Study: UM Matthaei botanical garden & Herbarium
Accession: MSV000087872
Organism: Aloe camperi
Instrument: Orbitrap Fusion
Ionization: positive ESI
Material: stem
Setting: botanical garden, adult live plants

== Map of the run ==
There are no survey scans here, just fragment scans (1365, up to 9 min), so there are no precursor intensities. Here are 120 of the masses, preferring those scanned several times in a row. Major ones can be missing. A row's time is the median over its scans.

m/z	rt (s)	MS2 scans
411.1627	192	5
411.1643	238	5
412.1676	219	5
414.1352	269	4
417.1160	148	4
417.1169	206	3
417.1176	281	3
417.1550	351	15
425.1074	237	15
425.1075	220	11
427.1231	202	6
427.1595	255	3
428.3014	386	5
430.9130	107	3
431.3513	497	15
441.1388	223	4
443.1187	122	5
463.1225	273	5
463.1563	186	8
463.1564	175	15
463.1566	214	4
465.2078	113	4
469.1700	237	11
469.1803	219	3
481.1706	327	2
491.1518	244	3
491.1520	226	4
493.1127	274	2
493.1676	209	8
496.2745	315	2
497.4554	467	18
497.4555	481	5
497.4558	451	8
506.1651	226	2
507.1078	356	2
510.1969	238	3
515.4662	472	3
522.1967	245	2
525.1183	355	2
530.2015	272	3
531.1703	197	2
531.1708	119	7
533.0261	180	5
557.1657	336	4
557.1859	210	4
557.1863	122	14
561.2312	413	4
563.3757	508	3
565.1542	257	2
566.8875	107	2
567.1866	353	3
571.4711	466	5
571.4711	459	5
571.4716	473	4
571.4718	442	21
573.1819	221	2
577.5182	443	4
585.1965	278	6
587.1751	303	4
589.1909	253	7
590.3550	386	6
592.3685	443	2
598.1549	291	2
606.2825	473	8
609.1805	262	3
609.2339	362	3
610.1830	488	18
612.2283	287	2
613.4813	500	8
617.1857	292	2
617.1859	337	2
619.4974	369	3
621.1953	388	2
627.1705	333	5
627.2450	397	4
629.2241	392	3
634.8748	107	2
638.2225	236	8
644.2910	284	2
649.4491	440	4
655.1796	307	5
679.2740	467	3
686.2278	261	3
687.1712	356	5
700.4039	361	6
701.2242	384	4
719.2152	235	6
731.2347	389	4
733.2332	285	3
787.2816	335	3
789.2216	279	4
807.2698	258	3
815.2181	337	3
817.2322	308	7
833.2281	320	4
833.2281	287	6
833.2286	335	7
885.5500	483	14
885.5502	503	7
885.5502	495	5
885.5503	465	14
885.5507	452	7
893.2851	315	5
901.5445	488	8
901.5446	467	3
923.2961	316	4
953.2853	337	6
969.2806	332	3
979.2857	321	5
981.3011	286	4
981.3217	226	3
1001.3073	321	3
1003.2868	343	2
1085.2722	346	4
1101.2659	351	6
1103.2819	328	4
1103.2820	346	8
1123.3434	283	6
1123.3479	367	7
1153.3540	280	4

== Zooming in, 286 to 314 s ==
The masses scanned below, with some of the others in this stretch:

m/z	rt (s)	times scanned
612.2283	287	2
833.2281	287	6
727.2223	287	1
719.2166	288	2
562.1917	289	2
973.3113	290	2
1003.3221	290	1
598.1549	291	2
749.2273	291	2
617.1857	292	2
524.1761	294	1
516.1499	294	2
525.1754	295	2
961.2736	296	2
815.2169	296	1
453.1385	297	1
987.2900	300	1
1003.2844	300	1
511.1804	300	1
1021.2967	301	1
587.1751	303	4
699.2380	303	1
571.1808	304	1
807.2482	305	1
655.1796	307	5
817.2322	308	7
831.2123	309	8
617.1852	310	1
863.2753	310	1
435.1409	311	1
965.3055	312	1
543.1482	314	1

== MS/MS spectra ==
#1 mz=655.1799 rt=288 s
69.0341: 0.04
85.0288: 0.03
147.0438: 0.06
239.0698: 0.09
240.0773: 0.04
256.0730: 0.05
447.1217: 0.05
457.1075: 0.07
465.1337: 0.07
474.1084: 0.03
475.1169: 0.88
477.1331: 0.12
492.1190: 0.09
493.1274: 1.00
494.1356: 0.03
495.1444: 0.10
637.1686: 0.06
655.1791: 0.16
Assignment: Mass differences fit C6H10O5 to 493.1274, C6H12O6 to 475.1169. Tentative formulas, best first: C36H31O12+ 0.76. If right, neutral C36H30O12, [M+H]+. If C36H31O12+: assigned product ions: 637.1686 C36H29O11+, 495.1444 C30H23O7+, 493.1274 C30H21O7+, 477.1331 C30H21O6+, 475.1169 C30H19O6+, 465.1337 C29H21O6+, 457.1075 C30H17O5+, 447.1217 C29H19O5+, 239.0698 C15H11O3+, 147.0438 C9H7O2+. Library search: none.

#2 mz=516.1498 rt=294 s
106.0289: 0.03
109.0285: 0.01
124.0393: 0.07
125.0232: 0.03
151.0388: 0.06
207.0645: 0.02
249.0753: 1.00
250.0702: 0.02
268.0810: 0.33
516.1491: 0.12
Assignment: Best ion formula, uncertain: C25H26NO11+. This scan alone may not settle the call. (p = 0.68).
Annotated peaks: 151.0388 C8H7O3+; 249.0753 C13H13O5+; 268.0810 C12H14NO6+; 516.1491 C25H26NO11+ precursor

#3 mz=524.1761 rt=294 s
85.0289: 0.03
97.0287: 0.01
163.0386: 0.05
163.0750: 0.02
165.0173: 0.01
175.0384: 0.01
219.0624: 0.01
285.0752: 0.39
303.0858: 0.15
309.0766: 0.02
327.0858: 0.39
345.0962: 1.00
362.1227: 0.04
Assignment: C24H30NO12+; most likely C24H26O12 as [M+NH4]+. No structure assigned. (p = 0.99).
Annotated peaks: 163.0386 C9H7O3+; 285.0752 C16H13O5+; 303.0858 C16H15O6+; 327.0858 C18H15O6+; 345.0962 C18H17O7+

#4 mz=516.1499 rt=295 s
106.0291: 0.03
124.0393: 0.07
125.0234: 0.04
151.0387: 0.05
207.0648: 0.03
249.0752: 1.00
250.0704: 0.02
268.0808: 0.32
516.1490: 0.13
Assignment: Best ion formula, uncertain: C25H26NO11+. This scan alone may not settle the call. (p = 0.69).
Annotated peaks: 151.0387 C8H7O3+; 249.0752 C13H13O5+; 268.0808 C12H14NO6+; 516.1490 C25H26NO11+ precursor

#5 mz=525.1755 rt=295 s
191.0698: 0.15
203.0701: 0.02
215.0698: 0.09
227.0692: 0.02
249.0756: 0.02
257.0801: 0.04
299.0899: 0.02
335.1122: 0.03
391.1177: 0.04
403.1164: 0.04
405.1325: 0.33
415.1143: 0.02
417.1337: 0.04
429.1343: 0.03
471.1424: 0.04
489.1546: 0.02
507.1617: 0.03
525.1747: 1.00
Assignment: Best ion formula, uncertain: C28H29O10+. This scan alone may not settle the call. (p = 0.73).
Annotated peaks: 191.0698 C11H11O3+; 203.0701 C12H11O3+; 215.0698 C13H11O3+; 249.0756 C13H13O5+; 257.0801 C15H13O4+; 335.1122 C17H19O7+; 391.1177 C23H19O6+; 403.1164 C24H19O6+; 405.1325 C24H21O6+; 417.1337 C25H21O6+; 429.1343 C26H21O6+; 471.1424 C28H23O7+ loss of 3 H2O; 489.1546 C28H25O8+ loss of 2 H2O; 525.1747 C28H29O10+ precursor

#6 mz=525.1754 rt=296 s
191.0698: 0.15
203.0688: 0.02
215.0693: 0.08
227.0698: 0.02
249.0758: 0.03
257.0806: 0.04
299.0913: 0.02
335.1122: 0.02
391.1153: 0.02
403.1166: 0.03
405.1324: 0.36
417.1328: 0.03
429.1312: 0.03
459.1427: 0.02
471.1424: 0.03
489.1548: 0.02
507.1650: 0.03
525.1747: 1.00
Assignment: Best ion formula, uncertain: C28H29O10+. This scan alone may not settle the call. (p = 0.72).
Annotated peaks: 191.0698 C11H11O3+; 227.0698 C14H11O3+; 249.0758 C13H13O5+; 257.0806 C15H13O4+; 299.0913 C17H15O5+; 335.1122 C17H19O7+; 403.1166 C24H19O6+; 405.1324 C24H21O6+; 417.1328 C25H21O6+; 459.1427 C27H23O7+; 471.1424 C28H23O7+ loss of 3 H2O; 489.1548 C28H25O8+ loss of 2 H2O; 507.1650 C28H27O9+ loss of H2O; 525.1747 C28H29O10+ precursor

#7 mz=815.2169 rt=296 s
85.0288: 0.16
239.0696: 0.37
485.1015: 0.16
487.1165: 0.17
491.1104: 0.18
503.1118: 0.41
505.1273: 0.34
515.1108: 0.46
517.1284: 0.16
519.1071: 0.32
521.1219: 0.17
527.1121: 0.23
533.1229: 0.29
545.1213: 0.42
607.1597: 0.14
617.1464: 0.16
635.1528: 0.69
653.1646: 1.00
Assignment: Mass differences fit C6H10O5 to 653.1646, C6H12O6 to 635.1528, C12H20O10 to 491.1104. Low-mass fragments fit 85.0288 C4H5O2+. Formula: undetermined. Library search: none.

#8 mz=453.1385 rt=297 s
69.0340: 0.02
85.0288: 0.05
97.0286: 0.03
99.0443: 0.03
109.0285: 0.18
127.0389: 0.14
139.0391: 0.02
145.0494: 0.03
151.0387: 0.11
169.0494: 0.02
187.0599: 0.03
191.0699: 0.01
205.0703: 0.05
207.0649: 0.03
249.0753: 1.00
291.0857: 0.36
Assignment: C21H25O11+; most likely C21H24O11 as [M+H]+. No structure assigned. (p = 0.72).
Annotated peaks: 85.0288 C4H5O2+; 109.0285 C6H5O2+; 127.0389 C6H7O3+; 151.0387 C8H7O3+; 205.0703 C8H13O6+; 249.0753 C13H13O5+; 291.0857 C15H15O6+

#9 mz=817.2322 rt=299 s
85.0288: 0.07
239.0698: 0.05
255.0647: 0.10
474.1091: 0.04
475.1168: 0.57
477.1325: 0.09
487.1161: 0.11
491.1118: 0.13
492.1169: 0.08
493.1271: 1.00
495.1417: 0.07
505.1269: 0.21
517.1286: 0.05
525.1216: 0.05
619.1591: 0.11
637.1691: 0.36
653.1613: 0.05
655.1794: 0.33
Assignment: Best ion formula, uncertain: C42H41O17+. (p = 0.83).
Annotated peaks: 85.0288 C4H5O2+; 239.0698 C15H11O3+; 255.0647 C15H11O4+; 475.1168 C30H19O6+; 477.1325 C30H21O6+; 487.1161 C31H19O6+; 491.1118 C30H19O7+; 493.1271 C30H21O7+; 495.1417 C30H23O7+; 505.1269 C31H21O7+; 517.1286 C32H21O7+; 619.1591 C36H27O10+; 637.1691 C36H29O11+; 655.1794 C36H31O12+

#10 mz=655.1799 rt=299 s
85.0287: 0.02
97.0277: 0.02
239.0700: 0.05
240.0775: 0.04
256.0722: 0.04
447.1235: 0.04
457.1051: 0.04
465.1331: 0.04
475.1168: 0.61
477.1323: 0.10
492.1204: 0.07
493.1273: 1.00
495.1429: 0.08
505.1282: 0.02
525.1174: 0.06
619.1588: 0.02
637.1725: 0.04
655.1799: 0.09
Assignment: Mass differences fit C6H10O5 to 493.1273, C6H12O6 to 475.1168. Tentative formulas, best first: C36H31O12+ 0.76. If right, neutral C36H30O12, [M+H]+. If C36H31O12+: assigned ions: 525.1174 C30H21O9+, 495.1429 C30H23O7+, 493.1273 C30H21O7+, 477.1323 C30H21O6+, 475.1168 C30H19O6+, 465.1331 C29H21O6+, 457.1051 C30H17O5+, 239.0700 C15H11O3+. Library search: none.

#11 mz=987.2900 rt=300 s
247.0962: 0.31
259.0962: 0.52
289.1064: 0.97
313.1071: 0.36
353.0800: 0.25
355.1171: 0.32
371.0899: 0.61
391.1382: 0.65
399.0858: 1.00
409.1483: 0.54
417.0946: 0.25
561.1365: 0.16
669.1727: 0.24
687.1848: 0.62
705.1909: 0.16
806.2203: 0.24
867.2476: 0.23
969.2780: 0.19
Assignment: Best ion formula, uncertain: C50H51O21+. (p = 0.65).
Annotated peaks: 247.0962 C14H15O4+; 259.0962 C15H15O4+; 289.1064 C16H17O5+; 313.1071 C18H17O5+; 353.0800 C23H13O4+; 355.1171 C20H19O6+; 371.0899 C23H15O5+; 391.1382 C20H23O8+; 399.0858 C24H15O6+; 409.1483 C20H25O9+; 669.1727 C40H29O10+; 687.1848 C40H31O11+; 705.1909 C29H37O20+; 806.2203 C44H38O15+•; 867.2476 C46H43O17+; 969.2780 C50H49O20+ loss of H2O

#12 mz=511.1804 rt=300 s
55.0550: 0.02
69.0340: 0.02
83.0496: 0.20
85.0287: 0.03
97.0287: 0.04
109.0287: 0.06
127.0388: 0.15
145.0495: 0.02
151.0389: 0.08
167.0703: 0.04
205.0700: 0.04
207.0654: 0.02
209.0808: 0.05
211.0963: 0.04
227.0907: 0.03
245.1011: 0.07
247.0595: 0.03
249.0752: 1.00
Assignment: Best ion formula, uncertain: C24H31O12+. (p = 0.80).
Annotated peaks: 83.0496 C5H7O+; 97.0287 C5H5O2+; 109.0287 C6H5O2+; 127.0388 C6H7O3+; 151.0389 C8H7O3+; 209.0808 C11H13O4+; 211.0963 C11H15O4+; 245.1011 C11H17O6+; 249.0752 C13H13O5+

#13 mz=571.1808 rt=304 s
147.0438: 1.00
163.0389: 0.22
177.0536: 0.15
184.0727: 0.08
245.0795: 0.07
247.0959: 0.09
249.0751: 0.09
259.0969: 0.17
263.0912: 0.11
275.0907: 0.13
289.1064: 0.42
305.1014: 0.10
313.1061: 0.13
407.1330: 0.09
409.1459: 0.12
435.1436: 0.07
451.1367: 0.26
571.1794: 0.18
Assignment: Best ion formula, uncertain: C29H31O12+. (p = 0.84).
Annotated peaks: 147.0438 C9H7O2+; 163.0389 C9H7O3+; 247.0959 C14H15O4+; 249.0751 C13H13O5+; 259.0969 C15H15O4+; 263.0912 C14H15O5+; 275.0907 C15H15O5+; 289.1064 C16H17O5+; 305.1014 C16H17O6+; 313.1061 C18H17O5+; 407.1330 C20H23O9+; 409.1459 C27H21O4+; 435.1436 C25H23O7+; 571.1794 C29H31O12+ precursor
Chance of each structure for C29H30O12 [M+H]+: Apiumoside, CC(C)(OC1OC(COC(=O)C=Cc2ccc(O)cc2)C(O)C(O)C1O)C1Cc2cc3ccc(=O)oc3c(O)c2O1, p=0.14; other, p=0.86

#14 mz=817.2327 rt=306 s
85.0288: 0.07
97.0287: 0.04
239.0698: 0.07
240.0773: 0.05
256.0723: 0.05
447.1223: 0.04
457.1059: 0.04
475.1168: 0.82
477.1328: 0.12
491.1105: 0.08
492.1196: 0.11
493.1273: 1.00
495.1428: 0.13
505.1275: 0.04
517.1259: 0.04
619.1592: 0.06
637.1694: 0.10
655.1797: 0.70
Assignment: Best ion formula, uncertain: C42H41O17+. (p = 0.83).
Annotated peaks: 85.0288 C4H5O2+; 239.0698 C15H11O3+; 457.1059 C30H17O5+; 475.1168 C30H19O6+; 477.1328 C30H21O6+; 491.1105 C30H19O7+; 492.1196 C30H20O7+•; 493.1273 C30H21O7+; 495.1428 C30H23O7+; 619.1592 C36H27O10+; 637.1694 C36H29O11+; 655.1797 C36H31O12+

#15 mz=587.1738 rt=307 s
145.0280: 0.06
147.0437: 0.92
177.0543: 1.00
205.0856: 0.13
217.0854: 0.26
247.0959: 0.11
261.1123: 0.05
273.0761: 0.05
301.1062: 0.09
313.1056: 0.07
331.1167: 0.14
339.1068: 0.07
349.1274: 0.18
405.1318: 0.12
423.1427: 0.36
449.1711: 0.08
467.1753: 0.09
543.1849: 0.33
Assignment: Composition C29H31O13+; not identified further. (p = 0.95).
Annotated peaks: 145.0280 C9H5O2+; 147.0437 C9H7O2+; 177.0543 C10H9O3+; 205.0856 C12H13O3+; 217.0854 C13H13O3+; 247.0959 C14H15O4+; 261.1123 C15H17O4+; 273.0761 C15H13O5+; 301.1062 C17H17O5+; 331.1167 C18H19O6+; 339.1068 C16H19O8+; 349.1274 C18H21O7+; 405.1318 C24H21O6+; 423.1427 C24H23O7+; 543.1849 C28H31O11+ loss of CO2

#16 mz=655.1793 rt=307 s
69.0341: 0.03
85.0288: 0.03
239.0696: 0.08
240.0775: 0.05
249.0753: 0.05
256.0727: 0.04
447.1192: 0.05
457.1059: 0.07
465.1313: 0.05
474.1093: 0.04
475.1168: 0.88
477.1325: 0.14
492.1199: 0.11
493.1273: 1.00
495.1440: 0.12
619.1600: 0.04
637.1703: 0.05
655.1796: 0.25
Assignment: C34H32NaO12+; most likely C34H32O12 as [M+Na]+. No structure assigned. This ion alone may not settle the call. (p = 0.77).
Annotated peaks: 239.0696 C15H11O3+; 249.0753 C13H13O5+; 447.1192 C27H20NaO5+; 457.1059 C28H18NaO5+; 475.1168 C28H20NaO6+; 492.1199 C28H21NaO7+•; 493.1273 C28H22NaO7+; 637.1703 C34H30NaO11+ loss of H2O; 655.1796 C34H32NaO12+ precursor

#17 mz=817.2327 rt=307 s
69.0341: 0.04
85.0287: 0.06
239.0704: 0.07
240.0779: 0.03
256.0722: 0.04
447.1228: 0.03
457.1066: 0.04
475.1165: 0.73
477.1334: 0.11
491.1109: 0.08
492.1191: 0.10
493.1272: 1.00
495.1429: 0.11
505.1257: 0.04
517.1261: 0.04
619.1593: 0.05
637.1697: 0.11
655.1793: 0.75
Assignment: Best ion formula, uncertain: C42H41O17+. (p = 0.83).
Annotated peaks: 69.0341 C4H5O+; 85.0287 C4H5O2+; 239.0704 C15H11O3+; 475.1165 C30H19O6+; 477.1334 C30H21O6+; 491.1109 C30H19O7+; 492.1191 C30H20O7+•; 493.1272 C30H21O7+; 495.1429 C30H23O7+; 619.1593 C36H27O10+; 637.1697 C36H29O11+; 655.1793 C36H31O12+

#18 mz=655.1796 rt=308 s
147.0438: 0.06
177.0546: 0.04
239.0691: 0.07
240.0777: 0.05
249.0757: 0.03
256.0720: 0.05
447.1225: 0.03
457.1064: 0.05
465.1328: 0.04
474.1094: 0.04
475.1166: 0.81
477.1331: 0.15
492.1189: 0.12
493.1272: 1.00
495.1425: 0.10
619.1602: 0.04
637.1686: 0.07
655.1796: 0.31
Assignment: C34H32NaO12+; most likely C34H32O12 as [M+Na]+. No structure assigned. This ion alone may not settle the call. (p = 0.80).
Annotated peaks: 147.0438 C9H7O2+; 239.0691 C13H12NaO3+; 457.1064 C28H18NaO5+; 475.1166 C28H20NaO6+; 492.1189 C28H21NaO7+•; 493.1272 C28H22NaO7+; 637.1686 C34H30NaO11+ loss of H2O; 655.1796 C34H32NaO12+ precursor

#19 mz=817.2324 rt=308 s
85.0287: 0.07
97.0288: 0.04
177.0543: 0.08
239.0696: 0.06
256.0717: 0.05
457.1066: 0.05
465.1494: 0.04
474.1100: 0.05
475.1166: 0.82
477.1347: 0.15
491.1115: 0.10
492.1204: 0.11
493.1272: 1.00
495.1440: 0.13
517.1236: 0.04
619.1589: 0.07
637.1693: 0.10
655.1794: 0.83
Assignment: Best ion formula, uncertain: C42H41O17+. (p = 0.83).
Annotated peaks: 85.0287 C4H5O2+; 97.0288 C5H5O2+; 177.0543 C10H9O3+; 239.0696 C15H11O3+; 457.1066 C30H17O5+; 465.1494 C33H21O3+; 475.1166 C30H19O6+; 477.1347 C30H21O6+; 491.1115 C30H19O7+; 492.1204 C30H20O7+•; 493.1272 C30H21O7+; 495.1440 C30H23O7+; 619.1589 C36H27O10+; 637.1693 C36H29O11+; 655.1794 C36H31O12+

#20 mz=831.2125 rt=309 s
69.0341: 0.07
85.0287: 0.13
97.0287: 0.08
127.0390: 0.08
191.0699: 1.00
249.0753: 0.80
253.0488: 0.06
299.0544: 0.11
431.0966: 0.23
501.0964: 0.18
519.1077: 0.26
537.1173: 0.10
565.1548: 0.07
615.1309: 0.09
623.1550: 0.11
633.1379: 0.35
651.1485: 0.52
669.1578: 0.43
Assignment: Best ion formula, uncertain: C42H39O18+. (p = 0.51).
Annotated peaks: 69.0341 C4H5O+; 85.0287 C4H5O2+; 97.0287 C5H5O2+; 127.0390 C6H7O3+; 191.0699 C11H11O3+; 249.0753 C13H13O5+; 253.0488 C15H9O4+; 299.0544 C16H11O6+; 431.0966 C21H19O10+; 501.0964 C31H17O7+; 519.1077 C31H19O8+; 537.1173 C31H21O9+; 565.1548 C26H29O14+; 623.1550 C35H27O11+; 633.1379 C36H25O11+; 651.1485 C36H27O12+; 669.1578 C36H29O13+

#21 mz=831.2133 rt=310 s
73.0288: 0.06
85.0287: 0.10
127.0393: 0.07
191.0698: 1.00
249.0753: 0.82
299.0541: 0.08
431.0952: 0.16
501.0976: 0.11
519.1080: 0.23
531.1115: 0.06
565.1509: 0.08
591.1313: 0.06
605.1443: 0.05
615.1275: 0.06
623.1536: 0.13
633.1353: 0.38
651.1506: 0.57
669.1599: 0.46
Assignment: Best ion formula, uncertain: C42H39O18+. (p = 0.51).
Annotated peaks: 73.0288 C3H5O2+; 85.0287 C4H5O2+; 127.0393 C6H7O3+; 191.0698 C11H11O3+; 249.0753 C13H13O5+; 299.0541 C16H11O6+; 501.0976 C31H17O7+; 519.1080 C31H19O8+; 531.1115 C25H23O13+; 565.1509 C33H25O9+; 591.1313 C34H23O10+; 605.1443 C35H25O10+; 623.1536 C35H27O11+; 651.1506 C36H27O12+; 669.1599 C36H29O13+

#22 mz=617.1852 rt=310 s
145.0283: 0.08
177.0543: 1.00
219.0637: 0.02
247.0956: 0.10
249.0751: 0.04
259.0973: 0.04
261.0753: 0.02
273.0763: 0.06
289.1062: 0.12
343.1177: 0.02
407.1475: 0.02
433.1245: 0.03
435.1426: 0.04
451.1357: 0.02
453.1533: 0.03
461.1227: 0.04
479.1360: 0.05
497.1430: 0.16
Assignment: Tentative formulas, best first: C28H34NaO14+ 0.20. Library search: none.

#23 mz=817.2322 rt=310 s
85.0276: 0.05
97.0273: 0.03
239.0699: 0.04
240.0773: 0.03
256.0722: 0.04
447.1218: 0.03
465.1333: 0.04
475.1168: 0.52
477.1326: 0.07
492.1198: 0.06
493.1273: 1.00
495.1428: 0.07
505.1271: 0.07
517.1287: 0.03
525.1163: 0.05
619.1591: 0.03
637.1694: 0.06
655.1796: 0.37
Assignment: Best ion formula, uncertain: C42H41O17+. (p = 0.83).
Annotated peaks: 85.0276 C4H5O2+; 465.1333 C29H21O6+; 475.1168 C30H19O6+; 477.1326 C30H21O6+; 493.1273 C30H21O7+; 495.1428 C30H23O7+; 505.1271 C31H21O7+; 525.1163 C30H21O9+; 637.1694 C36H29O11+; 655.1796 C36H31O12+

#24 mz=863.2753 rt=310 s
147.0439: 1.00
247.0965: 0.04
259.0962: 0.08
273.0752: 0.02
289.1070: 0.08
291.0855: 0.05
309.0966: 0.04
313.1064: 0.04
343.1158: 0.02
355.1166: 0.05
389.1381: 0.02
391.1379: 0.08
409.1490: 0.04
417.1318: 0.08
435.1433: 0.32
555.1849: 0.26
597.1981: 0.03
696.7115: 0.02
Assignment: Best ion formula, uncertain: C42H48NaO18+. This ion alone may not settle the call. (p = 0.62).
Annotated peaks: 147.0439 C9H7O2+; 247.0965 C14H15O4+; 259.0962 C15H15O4+; 289.1070 C16H17O5+; 309.0966 C15H17O7+

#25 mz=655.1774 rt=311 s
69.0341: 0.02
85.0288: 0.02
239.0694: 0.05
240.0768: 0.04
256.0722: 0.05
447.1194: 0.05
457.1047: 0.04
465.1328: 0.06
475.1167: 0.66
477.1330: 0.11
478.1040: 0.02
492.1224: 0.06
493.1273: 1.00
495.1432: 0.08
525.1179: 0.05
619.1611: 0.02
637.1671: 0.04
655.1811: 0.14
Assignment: Mass differences fit C6H10O5 to 493.1273, C6H12O6 to 475.1167. Tentative formulas, best first: C31H31N2O14+ 0.63; C34H32NaO12+ 0.34. If right, neutral C31H30N2O14, [M+H]+. If C31H31N2O14+: peaks explained: 525.1179 C30H21O9+, 495.1432 C30H23O7+, 493.1273 C30H21O7+, 477.1330 C30H21O6+, 475.1167 C30H19O6+, 465.1328 C29H21O6+, 457.1047 C25H17N2O7+, 447.1194 C24H19N2O7+, 239.0694 C15H11O3+. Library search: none.

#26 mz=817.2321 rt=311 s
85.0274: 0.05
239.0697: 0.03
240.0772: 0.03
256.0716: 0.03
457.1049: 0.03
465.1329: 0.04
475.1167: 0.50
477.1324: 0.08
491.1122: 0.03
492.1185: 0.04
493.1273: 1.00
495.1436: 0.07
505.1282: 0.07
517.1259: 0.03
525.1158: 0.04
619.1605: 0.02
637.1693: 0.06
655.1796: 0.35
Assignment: Best ion formula, uncertain: C42H41O17+. (p = 0.83).
Annotated peaks: 475.1167 C30H19O6+; 477.1324 C30H21O6+; 493.1273 C30H21O7+; 495.1436 C30H23O7+; 505.1282 C31H21O7+; 637.1693 C36H29O11+; 655.1796 C36H31O12+

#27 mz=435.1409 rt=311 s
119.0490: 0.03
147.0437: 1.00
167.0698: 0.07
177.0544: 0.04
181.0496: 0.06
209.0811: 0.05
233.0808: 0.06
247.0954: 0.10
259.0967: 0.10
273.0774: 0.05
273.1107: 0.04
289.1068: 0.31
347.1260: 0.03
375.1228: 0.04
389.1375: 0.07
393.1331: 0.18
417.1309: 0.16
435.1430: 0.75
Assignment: Best ion formula, uncertain: C23H24NaO7+. (p = 0.63).
Annotated peaks: 147.0437 C9H7O2+; 167.0698 C9H11O3+; 177.0544 C10H9O3+; 181.0496 C9H9O4+; 209.0811 C11H13O4+; 233.0808 C13H13O4+; 247.0954 C12H16NaO4+; 259.0967 C15H15O4+; 273.0774 C15H13O5+; 289.1068 C16H17O5+; 375.1228 C23H19O5+; 389.1375 C22H22NaO5+ loss of CH2O2; 417.1309 C23H22NaO6+ loss of H2O; 435.1430 C23H24NaO7+ precursor

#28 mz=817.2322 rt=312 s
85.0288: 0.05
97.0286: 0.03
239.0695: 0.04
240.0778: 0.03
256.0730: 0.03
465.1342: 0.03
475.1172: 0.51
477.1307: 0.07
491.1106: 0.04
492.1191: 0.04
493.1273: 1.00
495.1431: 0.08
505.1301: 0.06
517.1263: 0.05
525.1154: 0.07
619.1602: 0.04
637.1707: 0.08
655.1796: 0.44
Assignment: Best ion formula, uncertain: C42H41O17+. (p = 0.83).
Annotated peaks: 85.0288 C4H5O2+; 475.1172 C30H19O6+; 493.1273 C30H21O7+; 495.1431 C30H23O7+; 505.1301 C31H21O7+; 517.1263 C32H21O7+; 637.1707 C36H29O11+; 655.1796 C36H31O12+

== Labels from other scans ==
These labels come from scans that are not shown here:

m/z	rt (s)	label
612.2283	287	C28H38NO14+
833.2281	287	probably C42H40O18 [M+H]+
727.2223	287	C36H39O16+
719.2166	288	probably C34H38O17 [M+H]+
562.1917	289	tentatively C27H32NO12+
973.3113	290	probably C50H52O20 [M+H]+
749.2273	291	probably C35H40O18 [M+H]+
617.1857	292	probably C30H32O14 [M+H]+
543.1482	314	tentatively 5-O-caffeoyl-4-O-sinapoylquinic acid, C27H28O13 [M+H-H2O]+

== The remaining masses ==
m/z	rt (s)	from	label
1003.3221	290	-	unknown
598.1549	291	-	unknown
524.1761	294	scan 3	probably C24H26O12 [M+NH4]+
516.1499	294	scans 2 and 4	tentatively C25H26NO11+
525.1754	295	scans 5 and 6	tentatively C28H29O10+
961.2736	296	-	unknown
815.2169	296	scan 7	unknown
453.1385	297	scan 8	probably C21H24O11 [M+H]+
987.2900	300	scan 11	tentatively C50H51O21+
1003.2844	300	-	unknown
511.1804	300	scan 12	tentatively C24H31O12+
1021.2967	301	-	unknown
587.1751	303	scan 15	C29H31O13+
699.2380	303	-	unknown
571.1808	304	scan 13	tentatively C29H31O12+
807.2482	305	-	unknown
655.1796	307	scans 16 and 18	probably C34H32O12 [M+Na]+
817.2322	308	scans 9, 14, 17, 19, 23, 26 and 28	tentatively C42H41O17+
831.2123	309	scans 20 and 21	tentatively C42H39O18+
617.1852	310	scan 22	unknown
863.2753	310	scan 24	tentatively C42H48NaO18+
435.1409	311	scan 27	tentatively C23H24NaO7+
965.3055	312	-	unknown